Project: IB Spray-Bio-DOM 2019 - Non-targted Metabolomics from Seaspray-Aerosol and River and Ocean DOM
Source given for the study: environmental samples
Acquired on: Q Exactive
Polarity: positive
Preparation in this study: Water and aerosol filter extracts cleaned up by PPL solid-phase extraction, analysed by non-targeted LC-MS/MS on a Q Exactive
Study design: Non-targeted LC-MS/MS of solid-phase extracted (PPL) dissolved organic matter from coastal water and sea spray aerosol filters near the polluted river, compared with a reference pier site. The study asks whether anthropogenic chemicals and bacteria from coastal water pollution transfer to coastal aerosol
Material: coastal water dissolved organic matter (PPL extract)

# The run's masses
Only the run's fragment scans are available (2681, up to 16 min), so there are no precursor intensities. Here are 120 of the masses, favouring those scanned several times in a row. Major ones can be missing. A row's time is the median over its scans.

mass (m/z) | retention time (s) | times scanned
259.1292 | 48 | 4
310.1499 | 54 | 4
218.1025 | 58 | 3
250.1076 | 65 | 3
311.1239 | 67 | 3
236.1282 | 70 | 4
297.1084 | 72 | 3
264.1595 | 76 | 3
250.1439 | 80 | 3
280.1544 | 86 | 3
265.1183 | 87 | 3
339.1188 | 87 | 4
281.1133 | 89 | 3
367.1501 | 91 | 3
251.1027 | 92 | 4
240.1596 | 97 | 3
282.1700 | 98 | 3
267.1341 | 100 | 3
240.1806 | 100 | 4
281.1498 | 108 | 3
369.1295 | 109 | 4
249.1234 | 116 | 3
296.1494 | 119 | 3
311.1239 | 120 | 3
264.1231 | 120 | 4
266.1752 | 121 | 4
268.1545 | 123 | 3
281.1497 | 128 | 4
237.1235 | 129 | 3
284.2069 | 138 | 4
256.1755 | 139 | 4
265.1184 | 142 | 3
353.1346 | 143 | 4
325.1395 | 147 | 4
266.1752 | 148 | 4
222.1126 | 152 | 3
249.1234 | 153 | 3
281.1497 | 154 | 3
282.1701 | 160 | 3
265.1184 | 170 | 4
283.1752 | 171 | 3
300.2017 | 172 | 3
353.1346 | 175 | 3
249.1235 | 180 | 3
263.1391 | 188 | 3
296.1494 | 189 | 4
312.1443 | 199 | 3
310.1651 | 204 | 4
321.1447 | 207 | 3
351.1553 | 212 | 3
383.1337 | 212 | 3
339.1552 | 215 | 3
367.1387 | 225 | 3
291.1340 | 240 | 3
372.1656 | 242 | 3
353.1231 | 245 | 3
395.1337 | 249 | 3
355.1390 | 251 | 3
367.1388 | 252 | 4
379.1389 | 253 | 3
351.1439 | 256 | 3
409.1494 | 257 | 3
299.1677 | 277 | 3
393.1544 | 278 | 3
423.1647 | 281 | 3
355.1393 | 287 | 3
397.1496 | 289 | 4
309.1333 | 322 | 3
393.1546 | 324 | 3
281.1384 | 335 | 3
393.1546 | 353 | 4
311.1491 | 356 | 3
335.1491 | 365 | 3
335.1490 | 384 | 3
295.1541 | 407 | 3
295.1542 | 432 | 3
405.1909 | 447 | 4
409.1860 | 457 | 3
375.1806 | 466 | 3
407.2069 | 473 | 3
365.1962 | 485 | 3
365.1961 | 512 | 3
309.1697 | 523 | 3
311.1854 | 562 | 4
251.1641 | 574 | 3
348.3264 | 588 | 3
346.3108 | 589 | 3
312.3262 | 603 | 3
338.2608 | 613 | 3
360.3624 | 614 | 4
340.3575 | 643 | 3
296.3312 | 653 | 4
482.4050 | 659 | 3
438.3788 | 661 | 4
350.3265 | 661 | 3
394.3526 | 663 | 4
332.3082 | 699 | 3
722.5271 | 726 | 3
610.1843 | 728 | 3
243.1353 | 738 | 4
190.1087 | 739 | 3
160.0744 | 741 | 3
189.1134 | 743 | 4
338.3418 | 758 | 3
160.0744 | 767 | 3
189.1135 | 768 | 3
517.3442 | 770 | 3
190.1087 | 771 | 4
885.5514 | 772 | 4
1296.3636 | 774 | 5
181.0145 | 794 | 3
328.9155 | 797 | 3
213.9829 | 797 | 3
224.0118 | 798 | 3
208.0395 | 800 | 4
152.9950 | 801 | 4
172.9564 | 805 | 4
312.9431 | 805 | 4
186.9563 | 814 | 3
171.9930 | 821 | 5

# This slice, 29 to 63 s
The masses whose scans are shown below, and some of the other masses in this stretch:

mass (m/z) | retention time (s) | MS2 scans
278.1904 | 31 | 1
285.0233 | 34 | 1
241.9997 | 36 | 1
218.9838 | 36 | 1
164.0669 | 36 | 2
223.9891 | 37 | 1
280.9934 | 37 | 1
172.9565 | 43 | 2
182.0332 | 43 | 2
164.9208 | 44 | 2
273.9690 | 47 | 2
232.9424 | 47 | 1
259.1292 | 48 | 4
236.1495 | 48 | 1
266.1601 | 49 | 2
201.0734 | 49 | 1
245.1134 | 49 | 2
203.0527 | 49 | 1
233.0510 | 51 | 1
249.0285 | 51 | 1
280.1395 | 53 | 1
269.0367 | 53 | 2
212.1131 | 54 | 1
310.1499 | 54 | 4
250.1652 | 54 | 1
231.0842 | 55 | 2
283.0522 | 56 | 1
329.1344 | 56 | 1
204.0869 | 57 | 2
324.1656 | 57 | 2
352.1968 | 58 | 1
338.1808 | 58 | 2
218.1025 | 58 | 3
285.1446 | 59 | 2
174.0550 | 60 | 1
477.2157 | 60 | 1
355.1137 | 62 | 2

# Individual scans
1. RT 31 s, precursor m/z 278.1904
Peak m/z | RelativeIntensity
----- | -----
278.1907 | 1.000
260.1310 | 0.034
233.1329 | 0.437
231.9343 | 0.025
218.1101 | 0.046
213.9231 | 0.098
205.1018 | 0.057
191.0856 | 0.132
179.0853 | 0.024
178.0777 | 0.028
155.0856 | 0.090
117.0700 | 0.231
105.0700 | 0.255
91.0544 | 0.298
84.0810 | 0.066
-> Composition C20H24N+; not identified further.

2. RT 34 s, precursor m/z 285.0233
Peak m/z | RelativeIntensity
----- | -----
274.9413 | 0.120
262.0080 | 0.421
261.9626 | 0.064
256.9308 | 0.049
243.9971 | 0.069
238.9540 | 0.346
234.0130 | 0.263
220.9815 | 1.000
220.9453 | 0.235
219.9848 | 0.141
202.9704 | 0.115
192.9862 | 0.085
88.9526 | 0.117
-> Likely inorganic or metal-containing ion.

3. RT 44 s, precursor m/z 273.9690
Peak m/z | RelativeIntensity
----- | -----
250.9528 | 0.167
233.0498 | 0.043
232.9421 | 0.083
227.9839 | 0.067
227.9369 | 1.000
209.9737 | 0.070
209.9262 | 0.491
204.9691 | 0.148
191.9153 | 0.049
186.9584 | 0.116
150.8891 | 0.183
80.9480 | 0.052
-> Likely inorganic or metal-containing ion.

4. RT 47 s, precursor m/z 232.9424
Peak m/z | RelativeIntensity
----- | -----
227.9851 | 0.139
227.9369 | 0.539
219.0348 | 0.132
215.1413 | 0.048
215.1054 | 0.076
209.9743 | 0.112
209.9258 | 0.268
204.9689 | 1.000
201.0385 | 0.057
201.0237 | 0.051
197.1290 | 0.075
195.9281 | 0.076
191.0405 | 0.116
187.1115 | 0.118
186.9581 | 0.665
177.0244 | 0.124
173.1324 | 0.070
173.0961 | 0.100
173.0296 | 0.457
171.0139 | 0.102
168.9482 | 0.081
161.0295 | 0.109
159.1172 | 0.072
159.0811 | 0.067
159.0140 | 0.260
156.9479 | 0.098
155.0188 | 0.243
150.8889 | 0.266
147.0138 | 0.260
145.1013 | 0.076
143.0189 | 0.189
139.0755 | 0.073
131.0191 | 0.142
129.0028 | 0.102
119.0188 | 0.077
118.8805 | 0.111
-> Unassigned.

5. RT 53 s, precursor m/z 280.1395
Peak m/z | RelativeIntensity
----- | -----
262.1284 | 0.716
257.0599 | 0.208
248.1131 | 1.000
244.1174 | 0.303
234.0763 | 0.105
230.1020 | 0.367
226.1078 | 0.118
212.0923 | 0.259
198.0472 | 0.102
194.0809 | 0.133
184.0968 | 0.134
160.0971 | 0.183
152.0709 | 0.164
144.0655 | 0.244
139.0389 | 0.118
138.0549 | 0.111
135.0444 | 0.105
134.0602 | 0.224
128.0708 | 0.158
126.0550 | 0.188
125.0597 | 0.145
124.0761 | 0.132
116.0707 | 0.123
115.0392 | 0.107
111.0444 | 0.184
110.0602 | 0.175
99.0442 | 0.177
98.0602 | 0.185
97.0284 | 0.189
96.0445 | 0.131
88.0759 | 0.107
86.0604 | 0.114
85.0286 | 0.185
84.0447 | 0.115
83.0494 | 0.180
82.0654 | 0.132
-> Fragment formulas: 262.1284 C11H20NO6+, 248.1131 C10H18NO6+, 244.1174 C11H18NO5+, 230.1020 C10H16NO5+. Ion C11H22NO7+, likely [M+H]+ of C11H21NO7; structure open.

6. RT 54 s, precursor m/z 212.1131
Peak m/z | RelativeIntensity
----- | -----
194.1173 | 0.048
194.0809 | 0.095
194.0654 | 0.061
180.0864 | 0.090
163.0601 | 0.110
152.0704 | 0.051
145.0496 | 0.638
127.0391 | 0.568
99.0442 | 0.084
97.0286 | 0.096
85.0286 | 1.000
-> Assigned product ions: 145.0496 C6H9O4+, 127.0391 C6H7O3+, 85.0286 C4H5O2+. Ion C7H18NO6+, likely [M+NH4]+ of C7H14O6; structure open.

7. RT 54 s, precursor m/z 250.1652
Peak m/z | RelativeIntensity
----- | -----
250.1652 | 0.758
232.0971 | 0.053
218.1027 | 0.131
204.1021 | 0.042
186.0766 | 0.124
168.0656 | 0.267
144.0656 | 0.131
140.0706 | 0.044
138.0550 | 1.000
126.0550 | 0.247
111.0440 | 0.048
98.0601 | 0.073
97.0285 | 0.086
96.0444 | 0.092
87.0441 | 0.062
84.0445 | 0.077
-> Tentative composition C11H24NO5+. Another ion of the same compound would help confirm this.

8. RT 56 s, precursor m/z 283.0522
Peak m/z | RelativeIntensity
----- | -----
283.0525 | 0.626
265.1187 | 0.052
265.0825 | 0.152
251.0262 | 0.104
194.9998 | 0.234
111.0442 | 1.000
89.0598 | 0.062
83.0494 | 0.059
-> Losses from the precursor: CH4O to 251.0262. Fragments with one fitting formula: 89.0598 C4H9O2+, 83.0494 C5H7O+. Candidate ion formulas, none certain: C17H12ClO2+, score 0.30; C16H12O3P+, score 0.08.

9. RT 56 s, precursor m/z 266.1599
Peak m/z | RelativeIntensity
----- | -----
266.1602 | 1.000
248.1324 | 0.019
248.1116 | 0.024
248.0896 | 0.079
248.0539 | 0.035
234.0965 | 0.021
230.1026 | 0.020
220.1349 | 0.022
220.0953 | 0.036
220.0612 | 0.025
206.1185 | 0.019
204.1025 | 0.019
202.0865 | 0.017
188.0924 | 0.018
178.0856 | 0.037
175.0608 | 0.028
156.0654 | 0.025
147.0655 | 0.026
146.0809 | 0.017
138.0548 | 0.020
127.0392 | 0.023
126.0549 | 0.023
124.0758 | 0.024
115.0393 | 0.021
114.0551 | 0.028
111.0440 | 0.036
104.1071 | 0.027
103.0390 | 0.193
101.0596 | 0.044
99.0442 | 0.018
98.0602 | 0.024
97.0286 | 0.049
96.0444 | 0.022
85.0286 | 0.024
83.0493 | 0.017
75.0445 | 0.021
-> Losses from the precursor: C6H10O5 to 104.1071. Tentative composition C11H24NO6+. The call may need more than this one scan.

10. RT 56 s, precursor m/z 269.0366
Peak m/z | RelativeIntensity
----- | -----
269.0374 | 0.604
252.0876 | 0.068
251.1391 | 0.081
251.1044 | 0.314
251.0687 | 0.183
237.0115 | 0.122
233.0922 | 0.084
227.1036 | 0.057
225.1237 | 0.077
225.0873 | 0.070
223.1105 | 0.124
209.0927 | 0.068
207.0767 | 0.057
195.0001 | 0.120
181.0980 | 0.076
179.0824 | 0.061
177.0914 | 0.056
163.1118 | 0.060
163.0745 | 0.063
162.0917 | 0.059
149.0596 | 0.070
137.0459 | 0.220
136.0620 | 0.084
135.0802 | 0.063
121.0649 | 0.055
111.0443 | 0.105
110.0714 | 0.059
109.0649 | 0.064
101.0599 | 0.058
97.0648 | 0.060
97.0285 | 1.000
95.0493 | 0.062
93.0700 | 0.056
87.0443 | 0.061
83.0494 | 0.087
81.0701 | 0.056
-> Losses from the precursor: CH4O to 237.0115. Fragments with one fitting formula: 87.0443 C4H7O2+.

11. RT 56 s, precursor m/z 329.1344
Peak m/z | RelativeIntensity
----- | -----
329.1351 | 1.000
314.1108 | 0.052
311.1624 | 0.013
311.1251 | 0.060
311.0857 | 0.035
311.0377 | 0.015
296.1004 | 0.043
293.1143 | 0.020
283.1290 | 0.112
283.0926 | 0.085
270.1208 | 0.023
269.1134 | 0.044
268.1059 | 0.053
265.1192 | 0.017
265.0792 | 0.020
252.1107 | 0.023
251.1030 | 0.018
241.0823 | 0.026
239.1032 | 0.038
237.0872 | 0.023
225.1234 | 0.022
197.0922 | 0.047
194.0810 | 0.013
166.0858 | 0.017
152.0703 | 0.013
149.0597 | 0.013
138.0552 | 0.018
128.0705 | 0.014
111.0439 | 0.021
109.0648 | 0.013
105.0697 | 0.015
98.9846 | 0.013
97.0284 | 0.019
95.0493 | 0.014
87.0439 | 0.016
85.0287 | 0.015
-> Losses from the precursor: H2O to 311.1251, CH2O2 to 283.1290, C2H6O to 283.0926, C5H8O4 to 197.0922. Tentatively CC=C(NC1=C(OC)C(=NCC(=O)O)CC(O)(CO)C1)C(=O)O (C14H20N2O7, [M+H]+).
Possible structures for C14H20N2O7 [M+H]+ (probability): CC=C(NC1=C(OC)C(=NCC(=O)O)CC(O)(CO)C1)C(=O)O, p=0.53; COC1=C(NCC(=O)O)CC(=CO)C=C1NC(C(=O)O)C(C)O, p=0.09; other, p=0.38

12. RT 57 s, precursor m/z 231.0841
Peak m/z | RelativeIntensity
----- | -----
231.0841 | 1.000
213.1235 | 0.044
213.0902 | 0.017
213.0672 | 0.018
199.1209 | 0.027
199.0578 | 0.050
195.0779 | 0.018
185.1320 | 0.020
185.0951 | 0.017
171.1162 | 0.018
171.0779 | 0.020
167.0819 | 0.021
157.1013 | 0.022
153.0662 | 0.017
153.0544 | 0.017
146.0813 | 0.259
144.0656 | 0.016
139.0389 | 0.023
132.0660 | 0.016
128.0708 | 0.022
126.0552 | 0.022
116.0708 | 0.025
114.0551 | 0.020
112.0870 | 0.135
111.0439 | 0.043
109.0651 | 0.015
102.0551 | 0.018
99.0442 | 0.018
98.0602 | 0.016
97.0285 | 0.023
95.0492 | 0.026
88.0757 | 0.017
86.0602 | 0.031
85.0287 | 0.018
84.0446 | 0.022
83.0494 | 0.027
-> Losses from the precursor: CH4O to 199.0578. Ion C8H16NaO6+, likely [M+Na]+ of C8H16O6; structure open.

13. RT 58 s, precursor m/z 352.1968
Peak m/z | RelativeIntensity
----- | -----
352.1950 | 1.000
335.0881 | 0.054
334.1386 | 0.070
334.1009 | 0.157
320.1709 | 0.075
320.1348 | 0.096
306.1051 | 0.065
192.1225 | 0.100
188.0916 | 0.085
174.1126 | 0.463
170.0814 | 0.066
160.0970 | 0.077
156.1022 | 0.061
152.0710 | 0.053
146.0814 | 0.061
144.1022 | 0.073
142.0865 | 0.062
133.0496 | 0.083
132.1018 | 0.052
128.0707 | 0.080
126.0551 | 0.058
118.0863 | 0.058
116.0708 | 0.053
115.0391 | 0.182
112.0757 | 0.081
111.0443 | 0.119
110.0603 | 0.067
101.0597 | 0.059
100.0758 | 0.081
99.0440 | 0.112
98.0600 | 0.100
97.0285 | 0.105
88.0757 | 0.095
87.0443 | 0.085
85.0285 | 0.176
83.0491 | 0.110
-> Losses from the precursor: CH4O to 320.1709. Ion C15H30NO8+, likely [M+H]+ of C15H29NO8; structure open. Likely class: Organooxygen compounds. This scan alone may not settle the call.

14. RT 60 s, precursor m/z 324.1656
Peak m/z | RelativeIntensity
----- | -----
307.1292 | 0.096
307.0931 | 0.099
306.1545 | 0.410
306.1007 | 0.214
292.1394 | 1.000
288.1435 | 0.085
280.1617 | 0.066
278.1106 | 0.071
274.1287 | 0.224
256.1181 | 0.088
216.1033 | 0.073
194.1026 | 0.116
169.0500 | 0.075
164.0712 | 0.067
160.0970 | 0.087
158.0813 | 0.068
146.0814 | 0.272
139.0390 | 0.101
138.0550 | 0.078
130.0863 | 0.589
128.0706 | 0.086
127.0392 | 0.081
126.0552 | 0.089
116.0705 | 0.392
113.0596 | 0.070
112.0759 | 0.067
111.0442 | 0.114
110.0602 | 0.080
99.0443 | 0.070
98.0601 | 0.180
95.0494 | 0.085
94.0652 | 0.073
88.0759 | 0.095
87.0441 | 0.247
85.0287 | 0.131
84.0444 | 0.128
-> Composition C13H26NO8+; not identified further. Likely class: Organooxygen compounds.

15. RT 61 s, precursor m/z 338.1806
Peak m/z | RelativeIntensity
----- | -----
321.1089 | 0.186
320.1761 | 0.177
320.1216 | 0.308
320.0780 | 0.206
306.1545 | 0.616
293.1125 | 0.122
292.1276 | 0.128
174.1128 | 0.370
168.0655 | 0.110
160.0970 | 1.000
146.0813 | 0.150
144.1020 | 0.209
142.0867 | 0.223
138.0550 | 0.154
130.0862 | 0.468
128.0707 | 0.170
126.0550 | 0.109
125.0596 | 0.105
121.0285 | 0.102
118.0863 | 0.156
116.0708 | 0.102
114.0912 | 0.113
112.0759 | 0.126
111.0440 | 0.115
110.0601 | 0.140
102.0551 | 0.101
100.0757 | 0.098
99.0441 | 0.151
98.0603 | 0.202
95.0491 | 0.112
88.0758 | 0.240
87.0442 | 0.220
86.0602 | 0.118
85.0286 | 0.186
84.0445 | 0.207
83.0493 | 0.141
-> Fragments: 306.1545 C13H24NO7+, 174.1128 C8H16NO3+, 160.0970 C7H14NO3+, 142.0867 C7H12NO2+, 130.0862 C6H12NO2+, 88.0758 C4H10NO+. Ion C14H28NO8+, likely [M+H]+ of C14H27NO8; structure open. Likely class: Organooxygen compounds.

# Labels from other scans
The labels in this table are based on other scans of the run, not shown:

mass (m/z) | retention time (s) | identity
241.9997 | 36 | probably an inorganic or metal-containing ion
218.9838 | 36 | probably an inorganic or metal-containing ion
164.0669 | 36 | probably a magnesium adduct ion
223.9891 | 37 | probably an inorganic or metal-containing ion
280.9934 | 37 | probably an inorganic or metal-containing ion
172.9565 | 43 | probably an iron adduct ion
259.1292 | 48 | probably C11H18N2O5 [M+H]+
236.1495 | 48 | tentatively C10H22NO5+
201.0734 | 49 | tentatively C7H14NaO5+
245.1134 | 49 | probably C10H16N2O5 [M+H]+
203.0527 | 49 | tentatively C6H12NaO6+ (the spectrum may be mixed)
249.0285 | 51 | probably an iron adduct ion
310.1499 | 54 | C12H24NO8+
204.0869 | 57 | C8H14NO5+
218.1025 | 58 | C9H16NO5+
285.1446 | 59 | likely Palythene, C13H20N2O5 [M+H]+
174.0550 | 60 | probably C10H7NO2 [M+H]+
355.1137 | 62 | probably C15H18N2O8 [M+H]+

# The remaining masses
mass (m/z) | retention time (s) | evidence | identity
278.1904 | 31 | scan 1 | C20H24N+
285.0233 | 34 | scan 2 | probably an inorganic or metal-containing ion
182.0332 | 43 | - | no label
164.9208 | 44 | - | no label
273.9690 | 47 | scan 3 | probably an inorganic or metal-containing ion
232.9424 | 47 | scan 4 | no label
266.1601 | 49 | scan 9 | tentatively C11H24NO6+
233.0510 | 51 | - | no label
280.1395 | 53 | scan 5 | probably C11H21NO7 [M+H]+
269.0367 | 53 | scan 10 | no label
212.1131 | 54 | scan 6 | probably C7H14O6 [M+NH4]+
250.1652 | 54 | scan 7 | tentatively C11H24NO5+
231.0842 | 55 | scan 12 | probably C8H16O6 [M+Na]+
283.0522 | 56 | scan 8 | no label
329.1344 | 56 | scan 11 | tentatively CC=C(NC1=C(OC)C(=NCC(=O)O)CC(O)(CO)C1)C(=O)O, C14H20N2O7 [M+H]+
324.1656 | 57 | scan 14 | C13H26NO8+
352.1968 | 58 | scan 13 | probably C15H29NO8 [M+H]+
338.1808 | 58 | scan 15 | probably C14H27NO8 [M+H]+
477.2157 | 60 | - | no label